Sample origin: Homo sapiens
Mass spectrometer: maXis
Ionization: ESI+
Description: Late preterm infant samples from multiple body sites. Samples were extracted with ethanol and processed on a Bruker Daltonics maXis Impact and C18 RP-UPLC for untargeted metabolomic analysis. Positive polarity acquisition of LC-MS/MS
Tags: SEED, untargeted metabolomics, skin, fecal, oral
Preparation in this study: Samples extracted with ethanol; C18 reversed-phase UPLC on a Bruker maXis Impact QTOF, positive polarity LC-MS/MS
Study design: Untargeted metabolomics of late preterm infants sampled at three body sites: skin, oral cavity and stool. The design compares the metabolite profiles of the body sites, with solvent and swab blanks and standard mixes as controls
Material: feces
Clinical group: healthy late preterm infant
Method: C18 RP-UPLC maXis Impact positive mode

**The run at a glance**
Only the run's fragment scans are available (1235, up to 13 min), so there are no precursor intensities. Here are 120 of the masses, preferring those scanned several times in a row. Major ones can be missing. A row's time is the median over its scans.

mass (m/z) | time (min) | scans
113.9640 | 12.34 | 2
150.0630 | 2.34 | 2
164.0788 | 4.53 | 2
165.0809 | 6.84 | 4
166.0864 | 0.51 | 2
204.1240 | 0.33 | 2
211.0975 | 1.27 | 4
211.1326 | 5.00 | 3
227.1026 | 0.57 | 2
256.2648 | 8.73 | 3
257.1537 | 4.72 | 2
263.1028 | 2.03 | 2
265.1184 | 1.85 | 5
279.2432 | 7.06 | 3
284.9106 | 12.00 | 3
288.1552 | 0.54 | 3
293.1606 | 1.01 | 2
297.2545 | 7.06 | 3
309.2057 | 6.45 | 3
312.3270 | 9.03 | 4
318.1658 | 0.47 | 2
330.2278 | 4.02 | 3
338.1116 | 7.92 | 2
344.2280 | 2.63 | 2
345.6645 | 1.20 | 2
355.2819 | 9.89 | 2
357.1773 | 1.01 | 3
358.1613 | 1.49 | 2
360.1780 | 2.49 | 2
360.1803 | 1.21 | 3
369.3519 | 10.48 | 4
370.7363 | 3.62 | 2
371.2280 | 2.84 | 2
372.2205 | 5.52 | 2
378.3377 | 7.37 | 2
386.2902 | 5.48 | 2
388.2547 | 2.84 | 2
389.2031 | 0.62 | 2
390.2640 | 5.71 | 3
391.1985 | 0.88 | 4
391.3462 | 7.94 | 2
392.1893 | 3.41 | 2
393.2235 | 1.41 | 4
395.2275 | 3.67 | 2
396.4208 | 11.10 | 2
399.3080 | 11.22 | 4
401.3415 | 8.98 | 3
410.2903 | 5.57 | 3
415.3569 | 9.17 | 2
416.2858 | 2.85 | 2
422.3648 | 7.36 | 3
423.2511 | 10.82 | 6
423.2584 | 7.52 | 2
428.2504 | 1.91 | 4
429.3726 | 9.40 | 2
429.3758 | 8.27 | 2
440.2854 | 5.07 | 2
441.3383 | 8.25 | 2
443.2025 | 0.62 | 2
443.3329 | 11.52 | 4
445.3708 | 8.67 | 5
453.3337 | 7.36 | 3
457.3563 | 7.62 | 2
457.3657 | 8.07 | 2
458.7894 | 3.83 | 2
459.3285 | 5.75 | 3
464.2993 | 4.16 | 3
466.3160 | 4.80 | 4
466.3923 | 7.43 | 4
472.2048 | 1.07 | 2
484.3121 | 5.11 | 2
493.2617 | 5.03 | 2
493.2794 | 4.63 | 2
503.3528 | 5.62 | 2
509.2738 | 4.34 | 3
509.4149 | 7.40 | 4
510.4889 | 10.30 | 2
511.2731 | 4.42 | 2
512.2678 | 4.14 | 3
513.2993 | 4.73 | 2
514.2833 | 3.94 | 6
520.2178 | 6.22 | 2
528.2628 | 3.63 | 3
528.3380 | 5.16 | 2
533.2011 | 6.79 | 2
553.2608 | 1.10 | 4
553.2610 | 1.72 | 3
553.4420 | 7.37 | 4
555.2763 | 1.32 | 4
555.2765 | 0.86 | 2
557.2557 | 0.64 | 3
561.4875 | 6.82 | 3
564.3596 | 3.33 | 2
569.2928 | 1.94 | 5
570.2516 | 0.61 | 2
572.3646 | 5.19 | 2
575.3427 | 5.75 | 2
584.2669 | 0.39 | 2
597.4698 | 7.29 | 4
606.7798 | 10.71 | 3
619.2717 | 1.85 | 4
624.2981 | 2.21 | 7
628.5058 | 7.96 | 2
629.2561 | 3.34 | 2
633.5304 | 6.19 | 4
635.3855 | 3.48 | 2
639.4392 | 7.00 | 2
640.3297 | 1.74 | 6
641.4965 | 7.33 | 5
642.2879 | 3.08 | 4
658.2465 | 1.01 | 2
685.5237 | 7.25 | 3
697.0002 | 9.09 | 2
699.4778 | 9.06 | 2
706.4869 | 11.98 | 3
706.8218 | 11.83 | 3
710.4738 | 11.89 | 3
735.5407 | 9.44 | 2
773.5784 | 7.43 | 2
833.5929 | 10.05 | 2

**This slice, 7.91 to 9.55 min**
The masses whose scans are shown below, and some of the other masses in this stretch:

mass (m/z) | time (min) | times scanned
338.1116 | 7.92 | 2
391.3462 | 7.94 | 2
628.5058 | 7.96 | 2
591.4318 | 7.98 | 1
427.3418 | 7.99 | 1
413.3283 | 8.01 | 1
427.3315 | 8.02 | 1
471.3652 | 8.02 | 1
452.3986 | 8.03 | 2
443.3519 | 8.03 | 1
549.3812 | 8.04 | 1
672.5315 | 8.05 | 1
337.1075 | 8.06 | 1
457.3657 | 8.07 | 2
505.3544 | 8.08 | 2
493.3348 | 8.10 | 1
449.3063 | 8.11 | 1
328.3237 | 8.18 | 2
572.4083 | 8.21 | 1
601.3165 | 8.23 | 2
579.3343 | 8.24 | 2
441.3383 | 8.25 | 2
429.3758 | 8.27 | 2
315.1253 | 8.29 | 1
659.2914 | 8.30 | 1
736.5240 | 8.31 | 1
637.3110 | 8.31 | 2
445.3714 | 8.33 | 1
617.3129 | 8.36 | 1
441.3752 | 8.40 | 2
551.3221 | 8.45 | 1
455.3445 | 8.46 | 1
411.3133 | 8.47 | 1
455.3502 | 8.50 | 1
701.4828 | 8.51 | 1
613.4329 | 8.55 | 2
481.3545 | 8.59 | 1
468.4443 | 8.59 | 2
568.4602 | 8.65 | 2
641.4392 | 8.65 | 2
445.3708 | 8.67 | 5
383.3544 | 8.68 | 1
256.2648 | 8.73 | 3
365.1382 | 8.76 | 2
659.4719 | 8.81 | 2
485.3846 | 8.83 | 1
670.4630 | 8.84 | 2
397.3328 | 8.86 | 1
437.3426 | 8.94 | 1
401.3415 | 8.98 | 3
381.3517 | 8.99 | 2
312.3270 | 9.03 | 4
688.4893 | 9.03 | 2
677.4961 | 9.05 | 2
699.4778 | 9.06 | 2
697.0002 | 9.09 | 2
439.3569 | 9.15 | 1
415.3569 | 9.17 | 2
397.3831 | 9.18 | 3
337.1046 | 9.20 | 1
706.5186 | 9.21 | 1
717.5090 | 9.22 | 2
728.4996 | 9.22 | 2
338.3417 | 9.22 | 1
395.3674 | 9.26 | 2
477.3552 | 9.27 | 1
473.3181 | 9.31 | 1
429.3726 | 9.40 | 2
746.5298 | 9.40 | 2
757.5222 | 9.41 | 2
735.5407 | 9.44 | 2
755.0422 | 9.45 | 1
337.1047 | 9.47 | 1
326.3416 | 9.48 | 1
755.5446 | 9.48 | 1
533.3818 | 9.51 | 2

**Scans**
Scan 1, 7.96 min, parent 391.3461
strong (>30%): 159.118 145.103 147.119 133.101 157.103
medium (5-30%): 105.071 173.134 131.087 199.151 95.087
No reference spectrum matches. Formula: undetermined. Low-mass fragments fit 133.101 C10H13+.

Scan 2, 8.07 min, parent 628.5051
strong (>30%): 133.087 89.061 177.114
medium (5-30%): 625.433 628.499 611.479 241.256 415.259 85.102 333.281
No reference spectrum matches. Formula: undetermined. Losses from the precursor: NH3 to 611.479. Low-mass fragments fit 85.102 C6H13+.

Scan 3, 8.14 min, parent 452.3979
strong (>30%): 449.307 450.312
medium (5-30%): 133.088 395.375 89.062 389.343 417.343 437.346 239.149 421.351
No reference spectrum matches. Formula: undetermined.

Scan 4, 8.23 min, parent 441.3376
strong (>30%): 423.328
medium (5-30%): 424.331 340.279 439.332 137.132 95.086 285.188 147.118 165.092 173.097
The ion is C29H45O3+. A better scan would help confirm this.

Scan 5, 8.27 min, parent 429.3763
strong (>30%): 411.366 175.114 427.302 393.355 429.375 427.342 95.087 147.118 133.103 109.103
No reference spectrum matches. Formula: undetermined. Losses from the precursor: H2O to 411.366, 2 H2O to 393.355.

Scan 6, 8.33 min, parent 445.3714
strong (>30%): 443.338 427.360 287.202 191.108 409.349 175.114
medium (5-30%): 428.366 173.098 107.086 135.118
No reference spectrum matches. Formula: undetermined. Low-mass fragments fit 107.086 C8H11+.

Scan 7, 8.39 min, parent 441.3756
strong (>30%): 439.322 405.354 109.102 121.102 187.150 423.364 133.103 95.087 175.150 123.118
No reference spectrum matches. Formula: undetermined. Losses from the precursor: 2 H2O to 405.354. Low-mass fragments fit 121.102 C9H13+.

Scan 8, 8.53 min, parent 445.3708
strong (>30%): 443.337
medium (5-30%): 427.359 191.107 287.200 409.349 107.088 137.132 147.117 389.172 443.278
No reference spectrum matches. Formula: undetermined. Losses from the precursor: H2O to 427.359, 2 H2O to 409.349. Low-mass fragments fit 147.117 C11H15+.

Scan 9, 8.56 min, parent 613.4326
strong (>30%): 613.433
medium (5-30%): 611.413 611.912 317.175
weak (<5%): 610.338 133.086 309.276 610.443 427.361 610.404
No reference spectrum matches. Formula: undetermined. Low-mass fragments fit 133.086 C6H13O3+.

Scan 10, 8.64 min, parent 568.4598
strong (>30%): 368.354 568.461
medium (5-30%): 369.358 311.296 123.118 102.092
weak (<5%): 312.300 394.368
Best ion formula, uncertain: C33H62NO6+.

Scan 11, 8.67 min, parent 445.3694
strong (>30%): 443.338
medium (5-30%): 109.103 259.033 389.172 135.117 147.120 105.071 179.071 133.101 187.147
Best ion formula, uncertain: C29H49O3+. A better scan would help confirm this. Much of the strong signal is not assigned to this ion.

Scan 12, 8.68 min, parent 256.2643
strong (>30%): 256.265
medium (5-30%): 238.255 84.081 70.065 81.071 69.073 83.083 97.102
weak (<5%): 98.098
The ion is C16H34NO+. A better scan would help confirm this.

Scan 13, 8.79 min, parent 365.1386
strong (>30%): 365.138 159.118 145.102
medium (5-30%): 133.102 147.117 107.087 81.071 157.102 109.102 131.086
Best ion formula, uncertain: C22H21O5+. May be an in-source fragment.

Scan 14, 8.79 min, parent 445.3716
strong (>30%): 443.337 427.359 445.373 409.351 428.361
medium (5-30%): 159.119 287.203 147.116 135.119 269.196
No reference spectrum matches. Formula: undetermined. Losses from the precursor: 2 H2O to 409.351. Low-mass fragments fit 147.116 C11H15+.

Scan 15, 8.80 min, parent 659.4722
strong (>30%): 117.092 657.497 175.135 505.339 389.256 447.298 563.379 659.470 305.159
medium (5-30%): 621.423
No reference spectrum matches. Formula: undetermined.

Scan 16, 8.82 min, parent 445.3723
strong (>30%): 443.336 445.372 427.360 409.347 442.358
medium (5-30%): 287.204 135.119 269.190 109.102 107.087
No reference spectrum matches. Formula: undetermined.

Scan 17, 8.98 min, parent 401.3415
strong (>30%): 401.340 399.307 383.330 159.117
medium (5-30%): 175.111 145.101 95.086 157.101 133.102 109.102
The ion is C27H45O2+. Estimated probability 0.98. Class: Steroids and steroid derivatives. A better scan would help confirm this.
Fragment ions: m/z 401.340 C27H45O2+ precursor; m/z 383.330 C27H43O+ (H2O lost); m/z 175.111 C12H15O+; m/z 159.117 C12H15+; m/z 157.101 C12H13+; m/z 145.101 C11H13+; m/z 133.102 C10H13+; m/z 109.102 C8H13+; m/z 95.086 C7H11+

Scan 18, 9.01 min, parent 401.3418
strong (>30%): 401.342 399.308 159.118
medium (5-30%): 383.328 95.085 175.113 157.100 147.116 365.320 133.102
The ion is C27H45O2+.

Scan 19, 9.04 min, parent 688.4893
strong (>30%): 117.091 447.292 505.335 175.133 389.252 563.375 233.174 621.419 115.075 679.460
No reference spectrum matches. Formula: undetermined. Low-mass fragments fit 117.091 C6H13O2+, 115.075 C6H11O2+.

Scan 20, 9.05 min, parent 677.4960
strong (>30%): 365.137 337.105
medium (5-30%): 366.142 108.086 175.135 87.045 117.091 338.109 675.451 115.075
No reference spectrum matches. Formula: undetermined. Low-mass fragments fit 117.091 C6H13O2+, 115.075 C6H11O2+, 87.045 C4H7O2+.

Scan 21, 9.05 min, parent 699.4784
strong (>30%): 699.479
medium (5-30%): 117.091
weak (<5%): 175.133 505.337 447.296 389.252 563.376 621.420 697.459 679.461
Best ion formula, uncertain: C38H69NO8P+. What was isolated is the M+1 isotope of that ion.

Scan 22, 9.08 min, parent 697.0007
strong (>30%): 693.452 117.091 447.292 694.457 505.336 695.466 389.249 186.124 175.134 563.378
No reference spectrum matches. Formula: undetermined. Low-mass fragments fit 117.091 C6H13O2+.

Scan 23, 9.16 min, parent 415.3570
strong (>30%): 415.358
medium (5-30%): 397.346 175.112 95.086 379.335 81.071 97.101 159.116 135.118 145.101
Likely formula C28H46O2 ([M+H]+, ion C28H47O2+). Estimated probability 0.80. Class: Steroids and steroid derivatives.
Candidates for C28H46O2 [M+H]+, with the chance of each: 7-Ketocampesterol, CC(C)C(C)CCC(C)C1CCC2C3C(=O)C=C4CC(O)CCC4(C)C3CCC12C, p=0.12; CC(C)C(C)CCC(C)C1CCC2C3C(C=O)=C4CC(O)CCC4(C)C3CCC12C, p=0.10; 5a-Campestan-3,6-dion, CC(C)C(C)CCC(C)C1CCC2C3CC(=O)C4CC(=O)CCC4(C)C3CCC12C, p=0.04; CCC(CCCC1CCC2C3C(=O)C=C4CC(O)CCC4(C)C3CCC12C)C(C)C, p=0.04; CC(CCCC(C)(C)C)C1CCC2C3C(=O)C=C4CC(O)CCC4(C)C3CCC12C, p=0.03; not listed, p=0.67
Fragment ions: m/z 415.358 C28H47O2+ precursor; m/z 397.346 C28H45O+ (H2O lost); m/z 379.335 C28H43+ (2 H2O lost); m/z 175.112 C12H15O+; m/z 159.116 C12H15+; m/z 145.101 C11H13+; m/z 135.118 C10H15+; m/z 97.101 C7H13+; m/z 95.086 C7H11+; m/z 81.071 C6H9+

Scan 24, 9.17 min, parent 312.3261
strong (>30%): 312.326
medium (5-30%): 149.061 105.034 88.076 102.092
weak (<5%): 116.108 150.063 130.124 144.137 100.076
Likely formula C20H41NO ([M+H]+, ion C20H42NO+).

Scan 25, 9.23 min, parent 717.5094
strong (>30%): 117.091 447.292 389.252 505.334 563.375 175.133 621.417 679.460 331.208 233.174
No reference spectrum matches. Formula: undetermined. Low-mass fragments fit 117.091 C6H13O2+.

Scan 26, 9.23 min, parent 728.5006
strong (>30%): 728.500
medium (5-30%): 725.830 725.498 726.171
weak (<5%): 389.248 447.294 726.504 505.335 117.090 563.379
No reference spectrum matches. Formula: undetermined.

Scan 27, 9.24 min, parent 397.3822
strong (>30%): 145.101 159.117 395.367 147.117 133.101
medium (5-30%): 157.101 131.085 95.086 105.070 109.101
Best ion formula, uncertain: C29H49+. A better scan would help confirm this. Estimated probability 0.68.
Fragment ions: m/z 159.117 C12H15+; m/z 157.101 C12H13+; m/z 147.117 C11H15+; m/z 145.101 C11H13+; m/z 133.101 C10H13+; m/z 131.085 C10H11+; m/z 109.101 C8H13+; m/z 105.070 C8H9+; m/z 95.086 C7H11+

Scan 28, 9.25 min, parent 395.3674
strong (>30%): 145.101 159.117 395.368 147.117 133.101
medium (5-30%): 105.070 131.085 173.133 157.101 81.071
Best ion formula, uncertain: C29H47+. Estimated probability 0.88. Class: Steroids and steroid derivatives.
Candidates, with the chance of each: Ikshusterol, CCC(CCC(C)C1CCC2C3C(O)C=C4CC(O)CCC4(C)C3CCC12C)C(C)C as [M+H-2H2O]+, p=0.19; Stigmast-4-ene-3,6-diol, CCC(CCC(C)C1CCC2C3CC(O)C4=CC(O)CCC4(C)C3CCC12C)C(C)C as [M+H-2H2O]+, p=0.04; CCC(CCC(C)C1CCC2C3C=CC4=CC=CCC4(C)C3CCC12C)C(C)C as [M+H]+, p=0.04; not listed, p=0.73
Fragment ions: m/z 395.368 C29H47+ precursor; m/z 173.133 C13H17+; m/z 159.117 C12H15+; m/z 157.101 C12H13+; m/z 147.117 C11H15+; m/z 145.101 C11H13+; m/z 133.101 C10H13+; m/z 131.085 C10H11+; m/z 105.070 C8H9+; m/z 81.071 C6H9+

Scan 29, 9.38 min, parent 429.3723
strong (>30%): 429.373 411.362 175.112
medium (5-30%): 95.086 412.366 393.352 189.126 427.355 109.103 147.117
Tentatively CCC(CCC(C)C1CCC2C3C(=O)C=C4CC(O)CCC4(C)C3CCC12C)C(C)C or a related isomer (C29H48O2, [M+H]+). Estimated probability 0.50. Class: Steroids and steroid derivatives.
Candidates for C29H48O2 [M+H]+, with the chance of each: CCC(CCC(C)C1CCC2C3C(=O)C=C4CC(O)CCC4(C)C3CCC12C)C(C)C, p=0.24; 6alpha-hydroxystigmast-4-en-3-one, CCC(CCC(C)C1CCC2C3CC(O)C4=CC(=O)CCC4(C)C3CCC12C)C(C)C, p=0.10; CCC(CCC(C)C1CCC2C3C(C=O)=C4CC(O)CCC4(C)C3CCC12C)C(C)C, p=0.05; not listed, p=0.61
Fragment ions: m/z 429.373 C29H49O2+ precursor; m/z 411.362 C29H47O+ (H2O lost); m/z 393.352 C29H45+ (2 H2O lost); m/z 175.112 C12H15O+; m/z 147.117 C11H15+; m/z 95.086 C7H11+

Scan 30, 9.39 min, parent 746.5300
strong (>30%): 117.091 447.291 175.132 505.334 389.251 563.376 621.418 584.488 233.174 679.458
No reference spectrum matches. Formula: undetermined. Low-mass fragments fit 117.091 C6H13O2+.

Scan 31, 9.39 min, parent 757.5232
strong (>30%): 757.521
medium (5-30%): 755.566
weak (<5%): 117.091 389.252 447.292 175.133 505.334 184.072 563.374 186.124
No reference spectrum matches. Formula: undetermined. Low-mass fragments fit 117.091 C6H13O2+.

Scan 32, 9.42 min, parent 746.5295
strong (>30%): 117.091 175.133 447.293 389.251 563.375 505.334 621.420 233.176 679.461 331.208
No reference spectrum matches. Formula: undetermined. Low-mass fragments fit 117.091 C6H13O2+.

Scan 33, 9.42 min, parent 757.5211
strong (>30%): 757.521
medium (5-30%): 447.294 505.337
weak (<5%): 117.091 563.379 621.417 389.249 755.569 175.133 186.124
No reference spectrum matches. Formula: undetermined. Low-mass fragments fit 117.091 C6H13O2+.

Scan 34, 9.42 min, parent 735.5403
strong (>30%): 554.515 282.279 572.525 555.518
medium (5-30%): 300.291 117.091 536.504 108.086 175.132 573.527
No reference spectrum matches. Formula: undetermined. Low-mass fragments fit 117.091 C6H13O2+.

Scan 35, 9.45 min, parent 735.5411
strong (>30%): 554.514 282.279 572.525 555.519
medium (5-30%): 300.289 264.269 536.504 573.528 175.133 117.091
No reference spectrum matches. Formula: undetermined. Low-mass fragments fit 117.091 C6H13O2+.

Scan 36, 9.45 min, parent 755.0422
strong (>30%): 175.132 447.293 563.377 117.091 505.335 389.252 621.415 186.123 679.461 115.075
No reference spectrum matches. Formula: undetermined. Low-mass fragments fit 117.091 C6H13O2+, 115.075 C6H11O2+.

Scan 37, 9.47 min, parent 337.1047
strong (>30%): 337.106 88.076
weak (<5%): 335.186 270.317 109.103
Best ion formula, uncertain: C18H18NaO5+. A better scan would help confirm this.

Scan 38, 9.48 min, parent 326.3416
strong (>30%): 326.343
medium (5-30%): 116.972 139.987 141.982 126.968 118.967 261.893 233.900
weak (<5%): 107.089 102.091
The ion is C21H44NO+. A better scan would help confirm this.

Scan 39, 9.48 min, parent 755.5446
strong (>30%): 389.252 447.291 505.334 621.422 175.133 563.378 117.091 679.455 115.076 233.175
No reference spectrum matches. Formula: undetermined. Low-mass fragments fit 117.091 C6H13O2+, 115.076 C6H11O2+.

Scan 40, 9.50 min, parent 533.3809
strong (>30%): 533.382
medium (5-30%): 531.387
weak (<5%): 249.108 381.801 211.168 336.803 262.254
Best ion formula, uncertain: C30H54NaO6+. This ion alone may not settle the call.

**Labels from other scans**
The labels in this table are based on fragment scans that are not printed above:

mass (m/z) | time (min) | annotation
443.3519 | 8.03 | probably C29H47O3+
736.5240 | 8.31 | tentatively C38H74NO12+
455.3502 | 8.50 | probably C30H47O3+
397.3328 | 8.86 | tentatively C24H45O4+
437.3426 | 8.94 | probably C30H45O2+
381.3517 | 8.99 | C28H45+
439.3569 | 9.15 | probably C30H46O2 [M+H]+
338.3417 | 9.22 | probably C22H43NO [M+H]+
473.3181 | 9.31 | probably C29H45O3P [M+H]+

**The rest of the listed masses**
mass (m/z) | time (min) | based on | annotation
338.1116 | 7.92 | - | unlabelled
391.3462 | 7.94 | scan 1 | unlabelled
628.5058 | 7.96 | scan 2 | unlabelled
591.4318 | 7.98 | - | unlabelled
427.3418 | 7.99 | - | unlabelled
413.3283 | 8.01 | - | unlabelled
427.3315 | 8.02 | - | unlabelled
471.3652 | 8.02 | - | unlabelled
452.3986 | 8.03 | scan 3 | unlabelled
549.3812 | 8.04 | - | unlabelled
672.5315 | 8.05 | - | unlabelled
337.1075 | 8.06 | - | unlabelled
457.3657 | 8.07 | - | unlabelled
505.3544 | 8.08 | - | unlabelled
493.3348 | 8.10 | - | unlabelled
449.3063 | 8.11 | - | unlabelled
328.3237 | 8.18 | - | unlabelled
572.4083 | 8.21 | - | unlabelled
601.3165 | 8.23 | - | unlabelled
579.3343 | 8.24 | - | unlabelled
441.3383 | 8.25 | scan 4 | probably C29H45O3+
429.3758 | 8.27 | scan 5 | unlabelled
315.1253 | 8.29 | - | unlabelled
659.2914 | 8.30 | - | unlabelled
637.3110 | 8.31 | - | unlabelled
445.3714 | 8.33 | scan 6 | unlabelled
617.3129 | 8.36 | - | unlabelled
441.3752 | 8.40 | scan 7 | unlabelled
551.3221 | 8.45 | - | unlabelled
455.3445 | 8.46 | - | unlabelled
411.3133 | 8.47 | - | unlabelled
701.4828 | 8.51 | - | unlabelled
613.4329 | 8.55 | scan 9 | unlabelled
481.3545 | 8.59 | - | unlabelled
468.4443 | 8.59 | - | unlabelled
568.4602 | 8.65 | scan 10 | tentatively C33H62NO6+
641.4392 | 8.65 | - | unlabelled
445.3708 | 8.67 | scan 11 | tentatively C29H49O3+ (the spectrum may be mixed)
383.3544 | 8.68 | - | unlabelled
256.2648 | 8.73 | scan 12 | probably C16H34NO+
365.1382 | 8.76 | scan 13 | tentatively C22H21O5+
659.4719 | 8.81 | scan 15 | unlabelled
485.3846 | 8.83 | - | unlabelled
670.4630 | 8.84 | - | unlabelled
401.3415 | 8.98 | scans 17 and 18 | probably C27H45O2+
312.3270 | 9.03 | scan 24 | probably C20H41NO [M+H]+
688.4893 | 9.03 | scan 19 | unlabelled
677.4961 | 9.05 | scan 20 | unlabelled
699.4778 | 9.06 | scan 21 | perhaps an isotope peak of C38H69NO8P+
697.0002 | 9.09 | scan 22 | unlabelled
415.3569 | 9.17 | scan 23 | probably C28H46O2 [M+H]+
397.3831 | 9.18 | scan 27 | tentatively C29H49+
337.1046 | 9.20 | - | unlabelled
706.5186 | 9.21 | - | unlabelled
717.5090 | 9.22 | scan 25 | unlabelled
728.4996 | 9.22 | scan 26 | unlabelled
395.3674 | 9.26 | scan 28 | tentatively C29H47+
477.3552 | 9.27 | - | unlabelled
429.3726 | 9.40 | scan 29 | tentatively CCC(CCC(C)C1CCC2C3C(=O)C=C4CC(O)CCC4(C)C3CCC12C)C(C)C or an isomer, C29H48O2 [M+H]+
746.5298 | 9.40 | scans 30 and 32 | unlabelled
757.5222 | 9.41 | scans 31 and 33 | unlabelled
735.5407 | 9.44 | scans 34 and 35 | unlabelled
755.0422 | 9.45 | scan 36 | unlabelled
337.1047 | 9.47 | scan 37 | tentatively C18H18NaO5+
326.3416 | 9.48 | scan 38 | probably C21H44NO+
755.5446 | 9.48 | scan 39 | unlabelled
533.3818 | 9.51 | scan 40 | tentatively C30H54NaO6+